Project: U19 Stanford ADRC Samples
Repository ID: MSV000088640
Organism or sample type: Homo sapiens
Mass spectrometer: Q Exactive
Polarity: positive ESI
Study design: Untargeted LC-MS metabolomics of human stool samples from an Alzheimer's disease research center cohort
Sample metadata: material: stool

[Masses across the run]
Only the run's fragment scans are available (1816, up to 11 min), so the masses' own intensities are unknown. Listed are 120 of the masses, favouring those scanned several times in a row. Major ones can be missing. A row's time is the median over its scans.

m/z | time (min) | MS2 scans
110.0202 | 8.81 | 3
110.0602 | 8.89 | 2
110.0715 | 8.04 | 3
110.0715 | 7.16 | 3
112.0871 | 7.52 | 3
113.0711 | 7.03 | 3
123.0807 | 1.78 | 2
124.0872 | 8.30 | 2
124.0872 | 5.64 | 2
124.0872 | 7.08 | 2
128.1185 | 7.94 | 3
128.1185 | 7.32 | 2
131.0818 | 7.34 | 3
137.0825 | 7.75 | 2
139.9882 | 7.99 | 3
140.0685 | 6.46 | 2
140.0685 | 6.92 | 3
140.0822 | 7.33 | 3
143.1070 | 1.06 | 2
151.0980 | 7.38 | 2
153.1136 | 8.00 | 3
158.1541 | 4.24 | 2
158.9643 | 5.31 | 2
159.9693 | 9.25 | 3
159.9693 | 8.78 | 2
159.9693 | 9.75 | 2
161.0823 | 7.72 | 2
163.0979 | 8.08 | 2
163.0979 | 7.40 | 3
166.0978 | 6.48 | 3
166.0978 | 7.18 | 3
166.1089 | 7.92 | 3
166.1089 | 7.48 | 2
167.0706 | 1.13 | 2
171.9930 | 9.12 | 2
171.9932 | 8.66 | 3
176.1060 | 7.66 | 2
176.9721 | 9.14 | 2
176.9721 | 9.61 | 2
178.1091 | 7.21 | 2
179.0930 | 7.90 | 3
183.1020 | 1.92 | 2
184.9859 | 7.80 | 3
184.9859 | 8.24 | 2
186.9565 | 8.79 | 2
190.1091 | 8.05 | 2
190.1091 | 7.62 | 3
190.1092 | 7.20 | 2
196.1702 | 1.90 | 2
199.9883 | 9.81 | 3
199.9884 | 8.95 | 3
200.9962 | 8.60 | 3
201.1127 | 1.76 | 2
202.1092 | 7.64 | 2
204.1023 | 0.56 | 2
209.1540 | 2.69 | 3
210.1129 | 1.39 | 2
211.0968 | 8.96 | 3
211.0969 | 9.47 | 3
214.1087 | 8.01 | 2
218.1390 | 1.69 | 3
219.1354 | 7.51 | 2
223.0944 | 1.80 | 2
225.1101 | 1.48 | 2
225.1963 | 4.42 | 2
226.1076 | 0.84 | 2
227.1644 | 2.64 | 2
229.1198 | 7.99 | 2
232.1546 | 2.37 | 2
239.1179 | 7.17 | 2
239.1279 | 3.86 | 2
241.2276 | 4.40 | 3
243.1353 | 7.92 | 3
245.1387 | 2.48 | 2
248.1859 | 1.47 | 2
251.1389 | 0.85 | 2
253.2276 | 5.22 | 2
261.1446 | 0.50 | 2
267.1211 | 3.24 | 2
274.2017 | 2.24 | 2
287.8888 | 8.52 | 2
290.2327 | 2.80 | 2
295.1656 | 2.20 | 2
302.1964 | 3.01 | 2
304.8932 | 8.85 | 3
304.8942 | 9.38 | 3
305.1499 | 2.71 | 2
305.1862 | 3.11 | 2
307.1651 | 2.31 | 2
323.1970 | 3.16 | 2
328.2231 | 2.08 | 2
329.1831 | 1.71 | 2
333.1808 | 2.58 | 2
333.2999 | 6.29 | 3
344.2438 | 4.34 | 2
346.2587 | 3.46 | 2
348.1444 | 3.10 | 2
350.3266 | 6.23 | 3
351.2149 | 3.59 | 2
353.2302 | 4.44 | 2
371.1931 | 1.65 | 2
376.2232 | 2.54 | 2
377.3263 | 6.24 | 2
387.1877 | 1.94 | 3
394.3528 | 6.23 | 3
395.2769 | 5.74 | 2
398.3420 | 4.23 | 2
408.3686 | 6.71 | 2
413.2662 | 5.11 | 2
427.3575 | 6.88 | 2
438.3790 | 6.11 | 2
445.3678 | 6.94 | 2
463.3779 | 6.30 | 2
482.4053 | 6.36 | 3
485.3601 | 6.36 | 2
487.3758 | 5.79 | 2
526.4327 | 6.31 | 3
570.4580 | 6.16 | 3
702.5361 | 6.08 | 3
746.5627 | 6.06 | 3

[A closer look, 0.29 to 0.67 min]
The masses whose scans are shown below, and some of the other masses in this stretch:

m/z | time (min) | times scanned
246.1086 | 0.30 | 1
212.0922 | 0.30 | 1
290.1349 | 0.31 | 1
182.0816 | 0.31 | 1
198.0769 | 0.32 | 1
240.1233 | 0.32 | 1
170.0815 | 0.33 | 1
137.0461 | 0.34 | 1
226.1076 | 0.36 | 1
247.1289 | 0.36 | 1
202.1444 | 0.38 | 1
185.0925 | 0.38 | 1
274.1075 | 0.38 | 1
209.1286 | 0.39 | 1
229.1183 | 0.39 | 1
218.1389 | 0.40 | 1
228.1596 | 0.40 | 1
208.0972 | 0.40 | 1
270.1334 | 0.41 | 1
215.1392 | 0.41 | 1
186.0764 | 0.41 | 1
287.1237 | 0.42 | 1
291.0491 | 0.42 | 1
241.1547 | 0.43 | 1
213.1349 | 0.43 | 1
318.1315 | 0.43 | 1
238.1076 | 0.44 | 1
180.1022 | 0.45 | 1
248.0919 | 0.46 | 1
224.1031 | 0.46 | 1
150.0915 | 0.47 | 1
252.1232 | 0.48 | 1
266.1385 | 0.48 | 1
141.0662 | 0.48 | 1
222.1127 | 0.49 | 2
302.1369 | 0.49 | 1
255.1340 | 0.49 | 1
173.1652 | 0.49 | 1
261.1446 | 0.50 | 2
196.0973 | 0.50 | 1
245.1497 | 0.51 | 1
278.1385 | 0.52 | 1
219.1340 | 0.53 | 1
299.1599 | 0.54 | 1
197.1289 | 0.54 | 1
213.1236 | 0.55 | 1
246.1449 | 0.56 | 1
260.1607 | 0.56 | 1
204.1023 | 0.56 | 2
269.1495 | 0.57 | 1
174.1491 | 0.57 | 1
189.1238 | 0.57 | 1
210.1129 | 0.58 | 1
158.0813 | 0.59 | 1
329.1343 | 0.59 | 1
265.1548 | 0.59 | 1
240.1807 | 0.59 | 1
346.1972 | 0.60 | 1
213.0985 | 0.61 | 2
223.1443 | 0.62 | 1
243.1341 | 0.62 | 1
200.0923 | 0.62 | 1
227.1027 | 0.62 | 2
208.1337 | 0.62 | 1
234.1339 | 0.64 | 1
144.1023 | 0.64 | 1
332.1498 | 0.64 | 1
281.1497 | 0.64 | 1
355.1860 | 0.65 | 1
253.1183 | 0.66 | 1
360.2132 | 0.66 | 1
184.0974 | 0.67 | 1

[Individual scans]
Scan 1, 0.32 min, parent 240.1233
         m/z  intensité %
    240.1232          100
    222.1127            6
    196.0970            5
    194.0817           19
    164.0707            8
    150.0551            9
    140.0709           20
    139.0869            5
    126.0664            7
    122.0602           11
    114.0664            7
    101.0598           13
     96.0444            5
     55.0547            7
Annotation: Ion formula C12H18NO4+; adduct and structure open. Confidence 0.97.
Peak formulas, by exact mass:
55.0547: C4H7+ (C8H11NO4 lost)
96.0444: C5H6NO+ (C7H12O3 lost)
101.0598: C5H9O2+ (C7H9NO2 lost)
122.0602: C7H8NO+ (C5H10O3 lost)
140.0709: C7H10NO2+ (C5H8O2 lost)
150.0551: C8H8NO2+ (C4H10O2 lost)
164.0707: C9H10NO2+ (C3H8O2 lost)
194.0817: C10H12NO3+ (C2H6O lost)
196.0970: C10H14NO3+ (C2H4O lost)
222.1127: C12H16NO3+ (H2O lost)
240.1232: precursor

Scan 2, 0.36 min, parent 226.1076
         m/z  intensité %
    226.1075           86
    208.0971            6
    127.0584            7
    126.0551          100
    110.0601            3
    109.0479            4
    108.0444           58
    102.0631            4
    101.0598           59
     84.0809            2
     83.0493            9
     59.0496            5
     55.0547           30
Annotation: Likely formula C11H15NO4 ([M+H]+, ion C11H16NO4+). Confidence 0.77.
Ranked candidates for C11H15NO4 [M+H]+:
5-(3-hydroxy-2-methyl-4-oxo-1-pyridinyl)pentanoic acid, Cc1c(O)c(=O)ccn1CCCCC(=O)O: 24%
none of these: 76%
Peak formulas, by exact mass:
55.0547: C4H7+ (C7H9NO4 lost)
59.0496: C3H7O+ (C8H9NO3 lost)
83.0493: C5H7O+ (C6H9NO3 lost)
101.0598: C5H9O2+ (C6H7NO2 lost)
108.0444: C6H6NO+ (C5H10O3 lost)
126.0551: C6H8NO2+ (C5H8O2 lost)
208.0971: C11H14NO3+ (H2O lost)
226.1075: precursor

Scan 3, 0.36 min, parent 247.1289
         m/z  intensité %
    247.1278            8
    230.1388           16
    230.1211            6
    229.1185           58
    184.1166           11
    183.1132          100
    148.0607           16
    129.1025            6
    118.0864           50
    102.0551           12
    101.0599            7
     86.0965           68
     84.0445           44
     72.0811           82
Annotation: Likely formula C10H18N2O5 ([M+H]+, ion C10H19N2O5+). Confidence 0.99. Class: Carboxylic acids and derivatives.
Ranked candidates for C10H18N2O5 [M+H]+:
H-glu-val-oh, CC(C)C(NC(=O)C(N)CCC(=O)O)C(=O)O: 49%
gamma-glutamylvaline, CC(C)C(NC(=O)CCC(N)C(=O)O)C(=O)O: 9%
none of these: 42%
Peak formulas, by exact mass:
72.0811: C4H10N+ (C6H9NO5 lost)
84.0445: C4H6NO+ (C6H13NO4 lost)
86.0965: C5H12N+ (C5H7NO5 lost)
101.0599: C5H9O2+ (C5H10N2O3 lost)
102.0551: C4H8NO2+ (C6H11NO3 lost)
118.0864: C5H12NO2+ (C5H7NO3 lost)
129.1025: C6H13N2O+ (C4H6O4 lost)
148.0607: C5H10NO4+ (C5H9NO lost)
183.1132: C9H15N2O2+ (CH2O2 + H2O lost)
229.1185: C10H17N2O4+ (H2O lost)
247.1278: precursor

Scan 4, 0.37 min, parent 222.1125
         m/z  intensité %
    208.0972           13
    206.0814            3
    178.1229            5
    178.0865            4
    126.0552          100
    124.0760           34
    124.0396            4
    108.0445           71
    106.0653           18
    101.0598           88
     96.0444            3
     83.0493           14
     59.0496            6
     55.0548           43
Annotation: Ion formula C12H16NO3+; adduct and structure open. Confidence 0.97.
Peak formulas, by exact mass:
55.0548: C4H7+ (C8H9NO3 lost)
59.0496: C3H7O+ (C9H9NO2 lost)
83.0493: C5H7O+ (C7H9NO2 lost)
101.0598: C5H9O2+ (C7H7NO lost)
106.0653: C7H8N+ (C5H8O3 lost)
108.0445: C6H6NO+ (C6H10O2 lost)
124.0760: C7H10NO+ (C5H6O2 lost)
126.0552: C6H8NO2+ (C6H8O lost)
178.1229: C11H16NO+ (CO2 lost)
208.0972: C11H14NO3+ (CH2 lost)

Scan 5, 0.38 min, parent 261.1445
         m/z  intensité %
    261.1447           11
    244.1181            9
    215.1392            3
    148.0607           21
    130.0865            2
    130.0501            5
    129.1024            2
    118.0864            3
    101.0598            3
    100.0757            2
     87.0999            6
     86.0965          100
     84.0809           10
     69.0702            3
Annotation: [M+H]+ of Leu-Glu (C11H20N2O5); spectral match. CC(C)CC(N)C(=O)NC(CCC(=O)O)C(=O)O Stereochemistry is not determined.
Peak formulas, by exact mass:
69.0702: C5H9+ (C6H12N2O5 lost)
84.0809: C5H10N+ (C6H11NO5 lost)
86.0965: C5H12N+ (C6H9NO5 lost)
100.0757: C5H10NO+ (C6H11NO4 lost)
118.0864: C5H12NO2+ (C6H9NO3 lost)
129.1024: C6H13N2O+ (C5H8O4 lost)
130.0501: C5H8NO3+ (C6H13NO2 lost)
130.0865: C6H12NO2+ (C5H9NO3 lost)
148.0607: C5H10NO4+ (C6H11NO lost)
215.1392: C10H19N2O3+ (CH2O2 lost)
261.1447: precursor

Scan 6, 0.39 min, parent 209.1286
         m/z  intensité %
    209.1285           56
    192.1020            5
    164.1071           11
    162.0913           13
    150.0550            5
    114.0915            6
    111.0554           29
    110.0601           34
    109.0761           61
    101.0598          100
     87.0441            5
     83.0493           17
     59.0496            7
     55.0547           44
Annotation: Ion formula probably C11H17N2O2+. Confidence 0.84.
Peak formulas, by exact mass:
55.0547: C4H7+ (C7H10N2O2 lost)
59.0496: C3H7O+ (C8H10N2O lost)
83.0493: C5H7O+ (C6H10N2O lost)
87.0441: C4H7O2+ (C7H10N2 lost)
101.0598: C5H9O2+ (C6H8N2 lost)
109.0761: C6H9N2+ (C5H8O2 lost)
110.0601: C6H8NO+ (C5H9NO lost)
111.0554: C5H7N2O+ (C6H10O lost)
114.0915: C6H12NO+ (C5H5NO lost)
150.0550: C8H8NO2+ (C3H9N lost)
162.0913: C10H12NO+ (CH5NO lost)
164.1071: C10H14NO+ (CH3NO lost)
192.1020: C11H14NO2+ (NH3 lost)
209.1285: precursor

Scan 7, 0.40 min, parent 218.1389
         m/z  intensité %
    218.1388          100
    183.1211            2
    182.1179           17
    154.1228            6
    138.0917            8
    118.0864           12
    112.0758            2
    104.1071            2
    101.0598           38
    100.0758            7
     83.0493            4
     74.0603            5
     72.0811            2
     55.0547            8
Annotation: Ion formula C10H20NO4+; adduct and structure open. Confidence 1.00.
Peak formulas, by exact mass:
55.0547: C4H7+ (C6H13NO4 lost)
72.0811: C4H10N+ (C6H10O4 lost)
74.0603: C3H8NO+ (C7H12O3 lost)
83.0493: C5H7O+ (C5H13NO3 lost)
100.0758: C5H10NO+ (C5H10O3 lost)
101.0598: C5H9O2+ (C5H11NO2 lost)
104.1071: C5H14NO+ (C5H6O3 lost)
112.0758: C6H10NO+ (C4H10O3 lost)
118.0864: C5H12NO2+ (C5H8O2 lost)
138.0917: C8H12NO+
154.1228: C9H16NO+ (CH2O2 + H2O lost)
182.1179: C10H16NO2+ (2 H2O lost)
218.1388: precursor

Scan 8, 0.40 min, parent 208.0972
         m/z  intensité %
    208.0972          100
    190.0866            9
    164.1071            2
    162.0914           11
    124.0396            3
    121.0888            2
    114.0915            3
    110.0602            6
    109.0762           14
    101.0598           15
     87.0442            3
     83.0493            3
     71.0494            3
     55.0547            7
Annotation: Ion formula C11H14NO3+; adduct and structure open. Confidence 0.98.
Peak formulas, by exact mass:
55.0547: C4H7+ (C7H7NO3 lost)
71.0494: C4H7O+ (C7H7NO2 lost)
83.0493: C5H7O+ (C6H7NO2 lost)
87.0442: C4H7O2+ (C7H7NO lost)
101.0598: C5H9O2+ (C6H5NO lost)
110.0602: C6H8NO+ (C5H6O2 lost)
121.0888: C8H11N+•
124.0396: C6H6NO2+ (C5H8O lost)
162.0914: C10H12NO+ (CH2O2 lost)
164.1071: C10H14NO+ (CO2 lost)
190.0866: C11H12NO2+ (H2O lost)
208.0972: precursor

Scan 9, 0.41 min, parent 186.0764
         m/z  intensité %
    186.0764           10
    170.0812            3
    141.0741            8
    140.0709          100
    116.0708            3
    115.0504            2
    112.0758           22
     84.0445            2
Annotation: Likely formula C8H11NO4 ([M+H]+, ion C8H12NO4+). Confidence 0.87.
Ranked candidates for C8H11NO4 [M+H]+:
CC(=O)CN1C(=O)CCC1C(=O)O (in silico): 9%
1-(2-oxopropanoyl)pyrrolidine-2-carboxylic acid, CC(=O)C(=O)N1CCCC1C(=O)O: 5%
none of these: 86%
Peak formulas, by exact mass:
112.0758: C6H10NO+ (C2H2O3 lost)
140.0709: C7H10NO2+ (CH2O2 lost)
186.0764: precursor

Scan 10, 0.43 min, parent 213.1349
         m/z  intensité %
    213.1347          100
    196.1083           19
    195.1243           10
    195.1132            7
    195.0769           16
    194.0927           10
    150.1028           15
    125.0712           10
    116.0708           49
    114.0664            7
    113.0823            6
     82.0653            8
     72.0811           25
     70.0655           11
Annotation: Ion formula C9H17N4O2+; adduct and structure open. Confidence 1.00.
Peak formulas, by exact mass:
70.0655: C4H8N+ (C5H9N3O2 lost)
72.0811: C4H10N+ (C5H7N3O2 lost)
82.0653: C5H8N+ (C4H9N3O2 lost)
113.0823: C4H9N4+ (C5H8O2 lost)
114.0664: C4H8N3O+ (C5H9NO lost)
116.0708: C5H10NO2+ (C4H7N3 lost)
125.0712: C6H9N2O+ (C3H8N2O lost)
150.1028: C8H12N3+ (CH5NO2 lost)
195.1243: C9H15N4O+ (H2O lost)
196.1083: C9H14N3O2+ (NH3 lost)
213.1347: precursor

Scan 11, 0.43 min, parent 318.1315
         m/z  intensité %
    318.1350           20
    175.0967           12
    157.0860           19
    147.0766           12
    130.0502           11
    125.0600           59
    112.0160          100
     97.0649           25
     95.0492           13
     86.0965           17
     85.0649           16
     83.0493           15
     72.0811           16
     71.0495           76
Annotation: Low-mass fragments fit 157.0860 C8H13O3+, 147.0766 C5H11N2O3+, 130.0502 C5H8NO3+, 125.0600 C7H9O2+, 97.0649 C6H9O+, 95.0492 C6H7O+, 86.0965 C5H12N+, 85.0649 C5H9O+, 83.0493 C5H7O+, 72.0811 C4H10N+, 71.0495 C4H7O+. Commonly read as 86.0965 (leucine or isoleucine immonium), though other structures fit. No confident formula. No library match.

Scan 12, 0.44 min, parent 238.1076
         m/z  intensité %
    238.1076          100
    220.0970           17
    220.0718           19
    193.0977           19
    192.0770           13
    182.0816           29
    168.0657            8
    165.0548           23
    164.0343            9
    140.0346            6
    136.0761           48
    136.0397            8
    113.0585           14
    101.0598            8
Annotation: Ion formula C12H16NO4+; adduct and structure open. Confidence 1.00.
Peak formulas, by exact mass:
101.0598: C5H9O2+ (C7H7NO2 lost)
136.0397: C7H6NO2+ (C5H10O2 lost)
136.0761: C8H10NO+ (C4H6O3 lost)
140.0346: C6H6NO3+ (C6H10O lost)
164.0343: C8H6NO3+ (C4H10O lost)
165.0548: C9H9O3+ (C3H7NO lost)
168.0657: C8H10NO3+ (C4H6O lost)
182.0816: C9H12NO3+ (C3H4O lost)
220.0970: C12H14NO3+ (H2O lost)
238.1076: precursor

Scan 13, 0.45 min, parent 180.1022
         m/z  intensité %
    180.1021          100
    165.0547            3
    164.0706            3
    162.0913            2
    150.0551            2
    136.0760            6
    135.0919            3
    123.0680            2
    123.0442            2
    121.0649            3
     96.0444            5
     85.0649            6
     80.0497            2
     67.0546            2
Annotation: Ion formula C10H14NO2+; adduct and structure open. Confidence 0.98.
Peak formulas, by exact mass:
67.0546: C5H7+ (C5H7NO2 lost)
80.0497: C5H6N+ (C5H8O2 lost)
85.0649: C5H9O+ (C5H5NO lost)
96.0444: C5H6NO+ (C5H8O lost)
121.0649: C8H9O+ (C2H5NO lost)
123.0442: C7H7O2+ (C3H7N lost)
123.0680: C7H9NO+•
136.0760: C8H10NO+ (C2H4O lost)
150.0551: C8H8NO2+ (C2H6 lost)
162.0913: C10H12NO+ (H2O lost)
164.0706: C9H10NO2+ (CH4 lost)
180.1021: precursor

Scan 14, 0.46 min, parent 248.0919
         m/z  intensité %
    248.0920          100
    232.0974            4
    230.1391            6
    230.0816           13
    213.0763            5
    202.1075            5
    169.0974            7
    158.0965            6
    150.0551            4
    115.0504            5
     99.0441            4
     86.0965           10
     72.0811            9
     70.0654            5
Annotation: Ion formula C13H14NO4+; adduct and structure open. Confidence 0.93.
Peak formulas, by exact mass:
70.0654: C4H8N+ (C9H6O4 lost)
99.0441: C5H7O2+ (C8H7NO2 lost)
150.0551: C8H8NO2+ (C5H6O2 lost)
158.0965: C11H12N+ (C2H2O4 lost)
230.0816: C13H12NO3+ (H2O lost)
248.0920: precursor

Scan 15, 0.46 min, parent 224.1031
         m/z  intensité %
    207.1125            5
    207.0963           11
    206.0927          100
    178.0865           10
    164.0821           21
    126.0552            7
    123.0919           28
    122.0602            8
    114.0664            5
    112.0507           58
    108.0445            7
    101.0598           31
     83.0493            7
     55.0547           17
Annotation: Ion formula C10H14N3O3+; adduct and structure open. Confidence 0.99.
Peak formulas, by exact mass:
55.0547: C4H7+ (C6H7N3O3 lost)
83.0493: C5H7O+ (C5H7N3O2 lost)
101.0598: C5H9O2+ (C5H5N3O lost)
108.0445: C6H6NO+ (C4H8N2O2 lost)
112.0507: C4H6N3O+ (C6H8O2 lost)
114.0664: C4H8N3O+ (C6H6O2 lost)
122.0602: C7H8NO+ (C3H6N2O2 lost)
123.0919: C7H11N2+ (C3H3NO3 lost)
126.0552: C6H8NO2+ (C4H6N2O lost)
164.0821: C8H10N3O+ (C2H4O2 lost)
206.0927: C10H12N3O2+ (H2O lost)

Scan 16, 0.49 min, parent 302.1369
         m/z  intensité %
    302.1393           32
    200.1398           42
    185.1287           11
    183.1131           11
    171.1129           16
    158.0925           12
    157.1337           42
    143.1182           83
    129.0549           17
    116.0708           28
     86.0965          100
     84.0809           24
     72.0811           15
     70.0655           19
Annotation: Low-mass fragments fit 158.0925 C6H12N3O2+, 157.1337 C8H17N2O+, 143.1182 C7H15N2O+, 129.0549 C6H9O3+, 116.0708 C5H10NO2+, 86.0965 C5H12N+, 84.0809 C5H10N+, 72.0811 C4H10N+, 70.0655 C4H8N+. Commonly read as 86.0965 (leucine or isoleucine immonium), 84.0809 (lysine or pipecolate immonium), 70.0655 (proline immonium), though other structures fit. No confident formula. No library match.

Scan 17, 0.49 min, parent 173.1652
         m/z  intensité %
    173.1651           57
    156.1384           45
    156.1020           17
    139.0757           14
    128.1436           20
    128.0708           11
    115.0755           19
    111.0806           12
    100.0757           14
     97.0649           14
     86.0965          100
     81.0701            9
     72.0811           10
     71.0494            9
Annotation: Likely formula C9H20N2O ([M+H]+, ion C9H21N2O+). Confidence 0.93.
Peak formulas, by exact mass:
71.0494: C4H7O+ (C5H14N2 lost)
72.0811: C4H10N+ (C5H11NO lost)
81.0701: C6H9+
86.0965: C5H12N+ (C4H9NO lost)
100.0757: C5H10NO+ (C4H11N lost)
128.1436: C8H18N+ (CH3NO lost)
156.1384: C9H18NO+ (NH3 lost)
173.1651: precursor

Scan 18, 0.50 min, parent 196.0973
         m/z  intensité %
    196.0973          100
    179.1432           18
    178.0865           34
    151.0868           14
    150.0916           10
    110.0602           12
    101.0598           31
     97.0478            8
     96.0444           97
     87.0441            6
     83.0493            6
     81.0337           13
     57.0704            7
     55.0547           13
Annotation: Ion formula C10H14NO3+; adduct and structure open. Confidence 1.00.
Peak formulas, by exact mass:
55.0547: C4H7+ (C6H7NO3 lost)
57.0704: C4H9+ (C6H5NO3 lost)
81.0337: C5H5O+ (C5H9NO2 lost)
83.0493: C5H7O+ (C5H7NO2 lost)
87.0441: C4H7O2+ (C6H7NO lost)
96.0444: C5H6NO+ (C5H8O2 lost)
101.0598: C5H9O2+ (C5H5NO lost)
110.0602: C6H8NO+ (C4H6O2 lost)
150.0916: C9H12NO+ (CH2O2 lost)
178.0865: C10H12NO2+ (H2O lost)
196.0973: precursor

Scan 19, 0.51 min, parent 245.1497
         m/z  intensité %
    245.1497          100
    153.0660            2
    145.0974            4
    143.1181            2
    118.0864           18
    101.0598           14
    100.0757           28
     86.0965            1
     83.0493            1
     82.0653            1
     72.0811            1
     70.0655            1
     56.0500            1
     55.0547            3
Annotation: Ion formula C11H21N2O4+; adduct and structure open. Confidence 0.98.
Peak formulas, by exact mass:
55.0547: C4H7+ (C7H14N2O4 lost)
72.0811: C4H10N+ (C7H11NO4 lost)
83.0493: C5H7O+ (C6H14N2O3 lost)
86.0965: C5H12N+ (C6H9NO4 lost)
100.0757: C5H10NO+ (C6H11NO3 lost)
101.0598: C5H9O2+ (C6H12N2O2 lost)
118.0864: C5H12NO2+ (C6H9NO2 lost)
143.1181: C7H15N2O+ (C4H6O3 lost)
145.0974: C6H13N2O2+ (C5H8O2 lost)
245.1497: precursor

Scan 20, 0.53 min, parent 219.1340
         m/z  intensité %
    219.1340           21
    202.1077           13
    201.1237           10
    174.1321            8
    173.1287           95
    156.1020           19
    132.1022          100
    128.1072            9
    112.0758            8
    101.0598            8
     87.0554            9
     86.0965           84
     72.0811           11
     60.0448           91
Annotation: Likely formula C9H18N2O4 ([M+H]+, ion C9H19N2O4+). Confidence 1.00. Class: Carboxylic acids and derivatives.
Ranked candidates for C9H18N2O4 [M+H]+:
Ser-Ile, CCC(C)C(NC(=O)C(N)CO)C(=O)O: 6%
Serylleucine, CC(C)CC(NC(=O)C(N)CO)C(=O)O: 5%
none of these: 89%
Peak formulas, by exact mass:
60.0448: C2H6NO+ (C7H13NO3 lost)
72.0811: C4H10N+ (C5H9NO4 lost)
86.0965: C5H12N+ (C4H7NO4 lost)
87.0554: C3H7N2O+ (C6H12O3 lost)
101.0598: C5H9O2+ (C4H10N2O2 lost)
112.0758: C6H10NO+ (C3H9NO3 lost)
128.1072: C7H14NO+ (C2H5NO3 lost)
132.1022: C6H14NO2+ (C3H5NO2 lost)
156.1020: C8H14NO2+ (CH5NO2 lost)
173.1287: C8H17N2O2+ (CH2O2 lost)
201.1237: C9H17N2O3+ (H2O lost)
202.1077: C9H16NO4+ (NH3 lost)
219.1340: precursor

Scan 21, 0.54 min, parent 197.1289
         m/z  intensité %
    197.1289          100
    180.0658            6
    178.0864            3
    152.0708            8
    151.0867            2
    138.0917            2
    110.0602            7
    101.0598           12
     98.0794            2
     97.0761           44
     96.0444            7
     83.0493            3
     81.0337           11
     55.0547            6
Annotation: Ion formula probably C10H17N2O2+. Confidence 0.59.
Peak formulas, by exact mass:
55.0547: C4H7+ (C6H10N2O2 lost)
81.0337: C5H5O+ (C5H12N2O lost)
83.0493: C5H7O+ (C5H10N2O lost)
96.0444: C5H6NO+ (C5H11NO lost)
97.0761: C5H9N2+ (C5H8O2 lost)
101.0598: C5H9O2+ (C5H8N2 lost)
110.0602: C6H8NO+ (C4H9NO lost)
138.0917: C8H12NO+ (C2H5NO lost)
151.0867: C8H11N2O+ (C2H6O lost)
152.0708: C8H10NO2+ (C2H7N lost)
197.1289: precursor

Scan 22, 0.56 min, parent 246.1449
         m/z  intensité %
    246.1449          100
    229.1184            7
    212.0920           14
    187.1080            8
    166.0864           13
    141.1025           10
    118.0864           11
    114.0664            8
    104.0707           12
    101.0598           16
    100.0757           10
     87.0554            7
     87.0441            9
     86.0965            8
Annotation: Likely formula C10H19N3O4 ([M+H]+, ion C10H20N3O4+). Confidence 0.99. Class: Carboxylic acids and derivatives.
Ranked candidates for C10H19N3O4 [M+H]+:
Asparaginyl-Isoleucine, CCC(C)C(NC(=O)C(N)CC(N)=O)C(=O)O: 6%
Asn-Leu, CC(C)CC(NC(=O)C(N)CC(N)=O)C(=O)O: 5%
none of these: 89%
Peak formulas, by exact mass:
86.0965: C5H12N+ (C5H8N2O4 lost)
87.0441: C4H7O2+ (C6H13N3O2 lost)
87.0554: C3H7N2O+ (C7H13NO3 lost)
100.0757: C5H10NO+ (C5H10N2O3 lost)
101.0598: C5H9O2+ (C5H11N3O2 lost)
104.0707: C4H10NO2+ (C6H10N2O2 lost)
114.0664: C4H8N3O+ (C6H12O3 lost)
118.0864: C5H12NO2+ (C5H8N2O2 lost)
141.1025: C7H13N2O+ (C3H7NO3 lost)
166.0864: C9H12NO2+
187.1080: C8H15N2O3+ (C2H5NO lost)
229.1184: C10H17N2O4+ (NH3 lost)
246.1449: precursor

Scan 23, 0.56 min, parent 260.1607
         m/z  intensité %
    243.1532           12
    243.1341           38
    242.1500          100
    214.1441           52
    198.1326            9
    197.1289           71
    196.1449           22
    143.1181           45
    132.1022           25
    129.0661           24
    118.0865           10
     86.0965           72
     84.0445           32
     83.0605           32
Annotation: Likely formula C11H21N3O4 ([M+H]+, ion C11H22N3O4+). Confidence 0.97. Class: Carboxylic acids and derivatives.
Ranked candidates for C11H21N3O4 [M+H]+:
Gln-Ile, CCC(C)C(NC(=O)C(N)CCC(N)=O)C(=O)O: 10%
Gln-Leu, CC(C)CC(NC(=O)C(N)CCC(N)=O)C(=O)O: 6%
none of these: 84%
Peak formulas, by exact mass:
83.0605: C4H7N2+ (C7H15NO4 lost)
84.0445: C4H6NO+ (C7H16N2O3 lost)
86.0965: C5H12N+ (C6H10N2O4 lost)
118.0865: C5H12NO2+ (C6H10N2O2 lost)
129.0661: C5H9N2O2+ (C6H13NO2 lost)
132.1022: C6H14NO2+ (C5H8N2O2 lost)
143.1181: C7H15N2O+ (C4H7NO3 lost)
196.1449: C10H18N3O+ (CH2O2 + H2O lost)
197.1289: C10H17N2O2+ (CH5NO2 lost)
242.1500: C11H20N3O3+ (H2O lost)
243.1341: C11H19N2O4+ (NH3 lost)

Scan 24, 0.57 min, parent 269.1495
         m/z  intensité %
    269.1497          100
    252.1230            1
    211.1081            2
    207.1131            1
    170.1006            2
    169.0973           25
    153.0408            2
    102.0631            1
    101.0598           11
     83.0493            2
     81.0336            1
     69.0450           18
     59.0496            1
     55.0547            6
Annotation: Ion formula probably C13H21N2O4+. Confidence 0.69.
Ranked candidates for C13H21N2O4 [M]+:
O=C(O)CCCCn1cc[n+](CCCCC(=O)O)c1 (in silico): 17%
none of these: 83%
Peak formulas, by exact mass:
55.0547: C4H7+
69.0450: C3H5N2+
83.0493: C5H7O+ (C8H14N2O3 lost)
101.0598: C5H9O2+ (C8H12N2O2 lost)
169.0973: C8H13N2O2+ (C5H8O2 lost)
211.1081: C10H15N2O3+ (C3H6O lost)
269.1497: precursor

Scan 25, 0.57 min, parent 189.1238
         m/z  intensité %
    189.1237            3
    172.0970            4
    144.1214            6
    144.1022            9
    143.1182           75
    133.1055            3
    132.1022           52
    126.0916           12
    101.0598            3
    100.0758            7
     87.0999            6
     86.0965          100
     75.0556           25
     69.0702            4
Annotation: Likely formula C8H16N2O3 ([M+H]+, ion C8H17N2O3+). Confidence 0.95.
Ranked candidates for C8H16N2O3 [M+H]+:
Gly-Ile, CCC(C)C(NC(=O)CN)C(=O)O: 15%
Gly-Leu, CC(C)CC(NC(=O)CN)C(=O)O: 12%
none of these: 73%
Peak formulas, by exact mass:
69.0702: C5H9+ (C3H8N2O3 lost)
75.0556: C2H7N2O+ (C6H10O2 lost)
86.0965: C5H12N+ (C3H5NO3 lost)
100.0758: C5H10NO+ (C3H7NO2 lost)
126.0916: C7H12NO+ (CH5NO2 lost)
132.1022: C6H14NO2+ (C2H3NO lost)
143.1182: C7H15N2O+ (CH2O2 lost)
144.1022: C7H14NO2+ (CH3NO lost)
189.1237: precursor

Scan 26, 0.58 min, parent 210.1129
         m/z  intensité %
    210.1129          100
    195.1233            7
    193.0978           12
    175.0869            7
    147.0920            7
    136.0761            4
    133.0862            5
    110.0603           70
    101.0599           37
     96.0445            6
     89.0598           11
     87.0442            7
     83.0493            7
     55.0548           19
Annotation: Ion formula C11H16NO3+; adduct and structure open. Confidence 0.99.
Ranked candidates for C11H15NO3 [M+H]+:
5-(4-methyl-2-oxo-1-pyridinyl)pentanoic acid, Cc1ccn(CCCCC(=O)O)c(=O)c1: 6%
5-(3-methyl-2-oxo-1-pyridinyl)pentanoic acid, Cc1cccn(CCCCC(=O)O)c1=O: 4%
none of these: 90%
Peak formulas, by exact mass:
55.0548: C4H7+ (C7H9NO3 lost)
83.0493: C5H7O+ (C6H9NO2 lost)
87.0442: C4H7O2+ (C7H9NO lost)
96.0445: C5H6NO+ (C6H10O2 lost)
101.0599: C5H9O2+ (C6H7NO lost)
110.0603: C6H8NO+ (C5H8O2 lost)
136.0761: C8H10NO+ (C3H6O2 lost)
210.1129: precursor

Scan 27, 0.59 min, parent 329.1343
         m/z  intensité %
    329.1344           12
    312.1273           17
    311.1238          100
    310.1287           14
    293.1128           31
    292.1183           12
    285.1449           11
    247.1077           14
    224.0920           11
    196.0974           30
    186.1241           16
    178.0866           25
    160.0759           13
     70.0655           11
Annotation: Likely formula C14H20N2O7 ([M+H]+, ion C14H21N2O7+). Confidence 0.95.
Peak formulas, by exact mass:
70.0655: C4H8N+
160.0759: C10H10NO+ (C4H11NO6 lost)
178.0866: C10H12NO2+ (C4H9NO5 lost)
196.0974: C10H14NO3+ (C4H7NO4 lost)
224.0920: C11H14NO4+ (C3H7NO3 lost)
247.1077: C13H15N2O3+
285.1449: C13H21N2O5+ (CO2 lost)
293.1128: C14H17N2O5+ (2 H2O lost)
311.1238: C14H19N2O6+ (H2O lost)
329.1344: precursor

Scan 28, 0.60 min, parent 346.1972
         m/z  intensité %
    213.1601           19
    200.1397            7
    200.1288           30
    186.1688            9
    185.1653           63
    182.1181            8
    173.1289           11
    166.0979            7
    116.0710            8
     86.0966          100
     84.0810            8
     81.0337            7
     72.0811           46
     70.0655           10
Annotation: Likely formula C15H27N3O6 ([M+H]+, ion C15H28N3O6+). Confidence 0.87.
Peak formulas, by exact mass:
70.0655: C4H8N+
72.0811: C4H10N+
81.0337: C5H5O+
84.0810: C5H10N+
86.0966: C5H12N+
116.0710: C5H10NO2+
166.0979: C8H12N3O+ (C7H16O5 lost)
173.1289: C8H17N2O2+ (C7H11NO4 lost)
182.1181: C10H16NO2+ (C5H12N2O4 lost)
185.1653: C10H21N2O+ (C5H7NO5 lost)
200.1288: C10H18NO3+ (C5H10N2O3 lost)
200.1397: C9H18N3O2+ (C6H10O4 lost)
213.1601: C11H21N2O2+ (C4H7NO4 lost)

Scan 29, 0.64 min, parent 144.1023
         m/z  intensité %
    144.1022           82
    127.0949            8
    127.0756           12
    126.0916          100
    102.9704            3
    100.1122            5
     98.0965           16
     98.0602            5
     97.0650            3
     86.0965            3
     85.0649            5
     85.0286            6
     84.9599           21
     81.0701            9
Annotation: Ion formula C7H14NO2+; adduct and structure open. Confidence 0.97.
Peak formulas, by exact mass:
81.0701: C6H9+ (CH5NO2 lost)
85.0286: C4H5O2+ (C3H9N lost)
85.0649: C5H9O+ (C2H5NO lost)
98.0602: C5H8NO+ (C2H6O lost)
98.0965: C6H12N+ (CH2O2 lost)
100.1122: C6H14N+ (CO2 lost)
126.0916: C7H12NO+ (H2O lost)
127.0756: C7H11O2+ (NH3 lost)
144.1022: precursor

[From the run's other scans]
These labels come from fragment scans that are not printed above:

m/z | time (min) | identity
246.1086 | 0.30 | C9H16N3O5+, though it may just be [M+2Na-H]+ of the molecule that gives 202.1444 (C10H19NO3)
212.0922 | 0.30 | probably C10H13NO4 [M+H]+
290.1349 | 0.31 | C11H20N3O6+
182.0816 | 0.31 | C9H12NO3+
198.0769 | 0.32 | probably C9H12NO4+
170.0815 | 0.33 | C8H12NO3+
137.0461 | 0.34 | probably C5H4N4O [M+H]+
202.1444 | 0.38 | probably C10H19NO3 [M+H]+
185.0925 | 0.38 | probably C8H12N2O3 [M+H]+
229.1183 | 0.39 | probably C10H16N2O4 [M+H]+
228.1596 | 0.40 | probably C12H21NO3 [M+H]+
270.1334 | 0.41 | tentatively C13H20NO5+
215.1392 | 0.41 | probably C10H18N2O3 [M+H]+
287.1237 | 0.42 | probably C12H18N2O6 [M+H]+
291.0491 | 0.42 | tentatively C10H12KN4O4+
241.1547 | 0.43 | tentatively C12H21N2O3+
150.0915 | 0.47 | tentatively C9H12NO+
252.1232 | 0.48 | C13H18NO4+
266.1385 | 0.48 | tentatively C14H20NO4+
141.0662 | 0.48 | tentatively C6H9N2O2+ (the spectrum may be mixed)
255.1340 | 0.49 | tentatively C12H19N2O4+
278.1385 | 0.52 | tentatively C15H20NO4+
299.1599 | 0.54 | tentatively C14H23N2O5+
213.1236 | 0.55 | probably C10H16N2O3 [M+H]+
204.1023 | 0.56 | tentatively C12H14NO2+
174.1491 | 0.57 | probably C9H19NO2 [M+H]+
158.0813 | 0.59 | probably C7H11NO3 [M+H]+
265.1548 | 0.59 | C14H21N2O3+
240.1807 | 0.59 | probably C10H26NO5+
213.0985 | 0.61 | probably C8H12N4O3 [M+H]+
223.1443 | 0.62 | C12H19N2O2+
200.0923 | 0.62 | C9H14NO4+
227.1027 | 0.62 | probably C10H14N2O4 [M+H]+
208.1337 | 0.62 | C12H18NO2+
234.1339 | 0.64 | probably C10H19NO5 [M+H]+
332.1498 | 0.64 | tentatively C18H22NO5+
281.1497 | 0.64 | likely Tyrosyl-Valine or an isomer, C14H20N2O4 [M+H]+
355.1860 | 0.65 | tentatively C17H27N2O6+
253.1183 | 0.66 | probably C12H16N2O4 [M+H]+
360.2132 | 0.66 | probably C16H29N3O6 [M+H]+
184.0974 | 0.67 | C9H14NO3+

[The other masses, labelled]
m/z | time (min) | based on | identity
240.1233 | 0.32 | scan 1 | C12H18NO4+
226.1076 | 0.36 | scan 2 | probably C11H15NO4 [M+H]+
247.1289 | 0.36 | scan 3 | probably C10H18N2O5 [M+H]+
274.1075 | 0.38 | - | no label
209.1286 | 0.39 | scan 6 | tentatively C11H17N2O2+
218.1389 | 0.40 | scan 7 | C10H20NO4+
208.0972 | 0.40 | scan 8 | C11H14NO3+
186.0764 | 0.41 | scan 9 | probably C8H11NO4 [M+H]+
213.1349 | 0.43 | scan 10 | C9H17N4O2+
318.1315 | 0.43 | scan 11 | no label
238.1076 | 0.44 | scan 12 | C12H16NO4+
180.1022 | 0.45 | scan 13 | C10H14NO2+
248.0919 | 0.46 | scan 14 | C13H14NO4+
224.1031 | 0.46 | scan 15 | C10H14N3O3+
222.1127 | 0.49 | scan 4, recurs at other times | C12H16NO3+ (perhaps background, or a peak's tail)
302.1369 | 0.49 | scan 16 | no label
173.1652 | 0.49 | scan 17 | probably C9H20N2O [M+H]+
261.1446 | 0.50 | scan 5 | putatively Leu-Glu or an isomer, C11H20N2O5 [M+H]+
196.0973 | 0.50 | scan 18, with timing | probably [M+H-NH3]+ of the molecule that gives 213.1236 (C10H16N2O3)
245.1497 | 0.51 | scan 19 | C11H21N2O4+
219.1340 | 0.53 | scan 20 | probably C9H18N2O4 [M+H]+
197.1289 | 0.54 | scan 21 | tentatively C10H17N2O2+
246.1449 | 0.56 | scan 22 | probably C10H19N3O4 [M+H]+
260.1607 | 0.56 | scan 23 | probably C11H21N3O4 [M+H]+
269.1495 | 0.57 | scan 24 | tentatively C13H21N2O4+
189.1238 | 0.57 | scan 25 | probably C8H16N2O3 [M+H]+
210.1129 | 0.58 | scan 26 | C11H16NO3+
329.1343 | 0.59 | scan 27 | probably C14H20N2O7 [M+H]+
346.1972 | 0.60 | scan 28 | probably C15H27N3O6 [M+H]+
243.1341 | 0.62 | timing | probably [M+H-NH3]+ of the molecule that gives 260.1607 (C11H21N3O4)
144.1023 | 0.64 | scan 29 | C7H14NO2+

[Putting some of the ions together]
- At 0.55 min, 2 masses probably come from one molecule, C10H16N2O3: 213.1236 [M+H]+ and 196.0973 [M+H-NH3]+.
- At 0.56 min, 2 masses probably come from one molecule, C11H21N3O4: 260.1607 [M+H]+ and 243.1341 [M+H-NH3]+.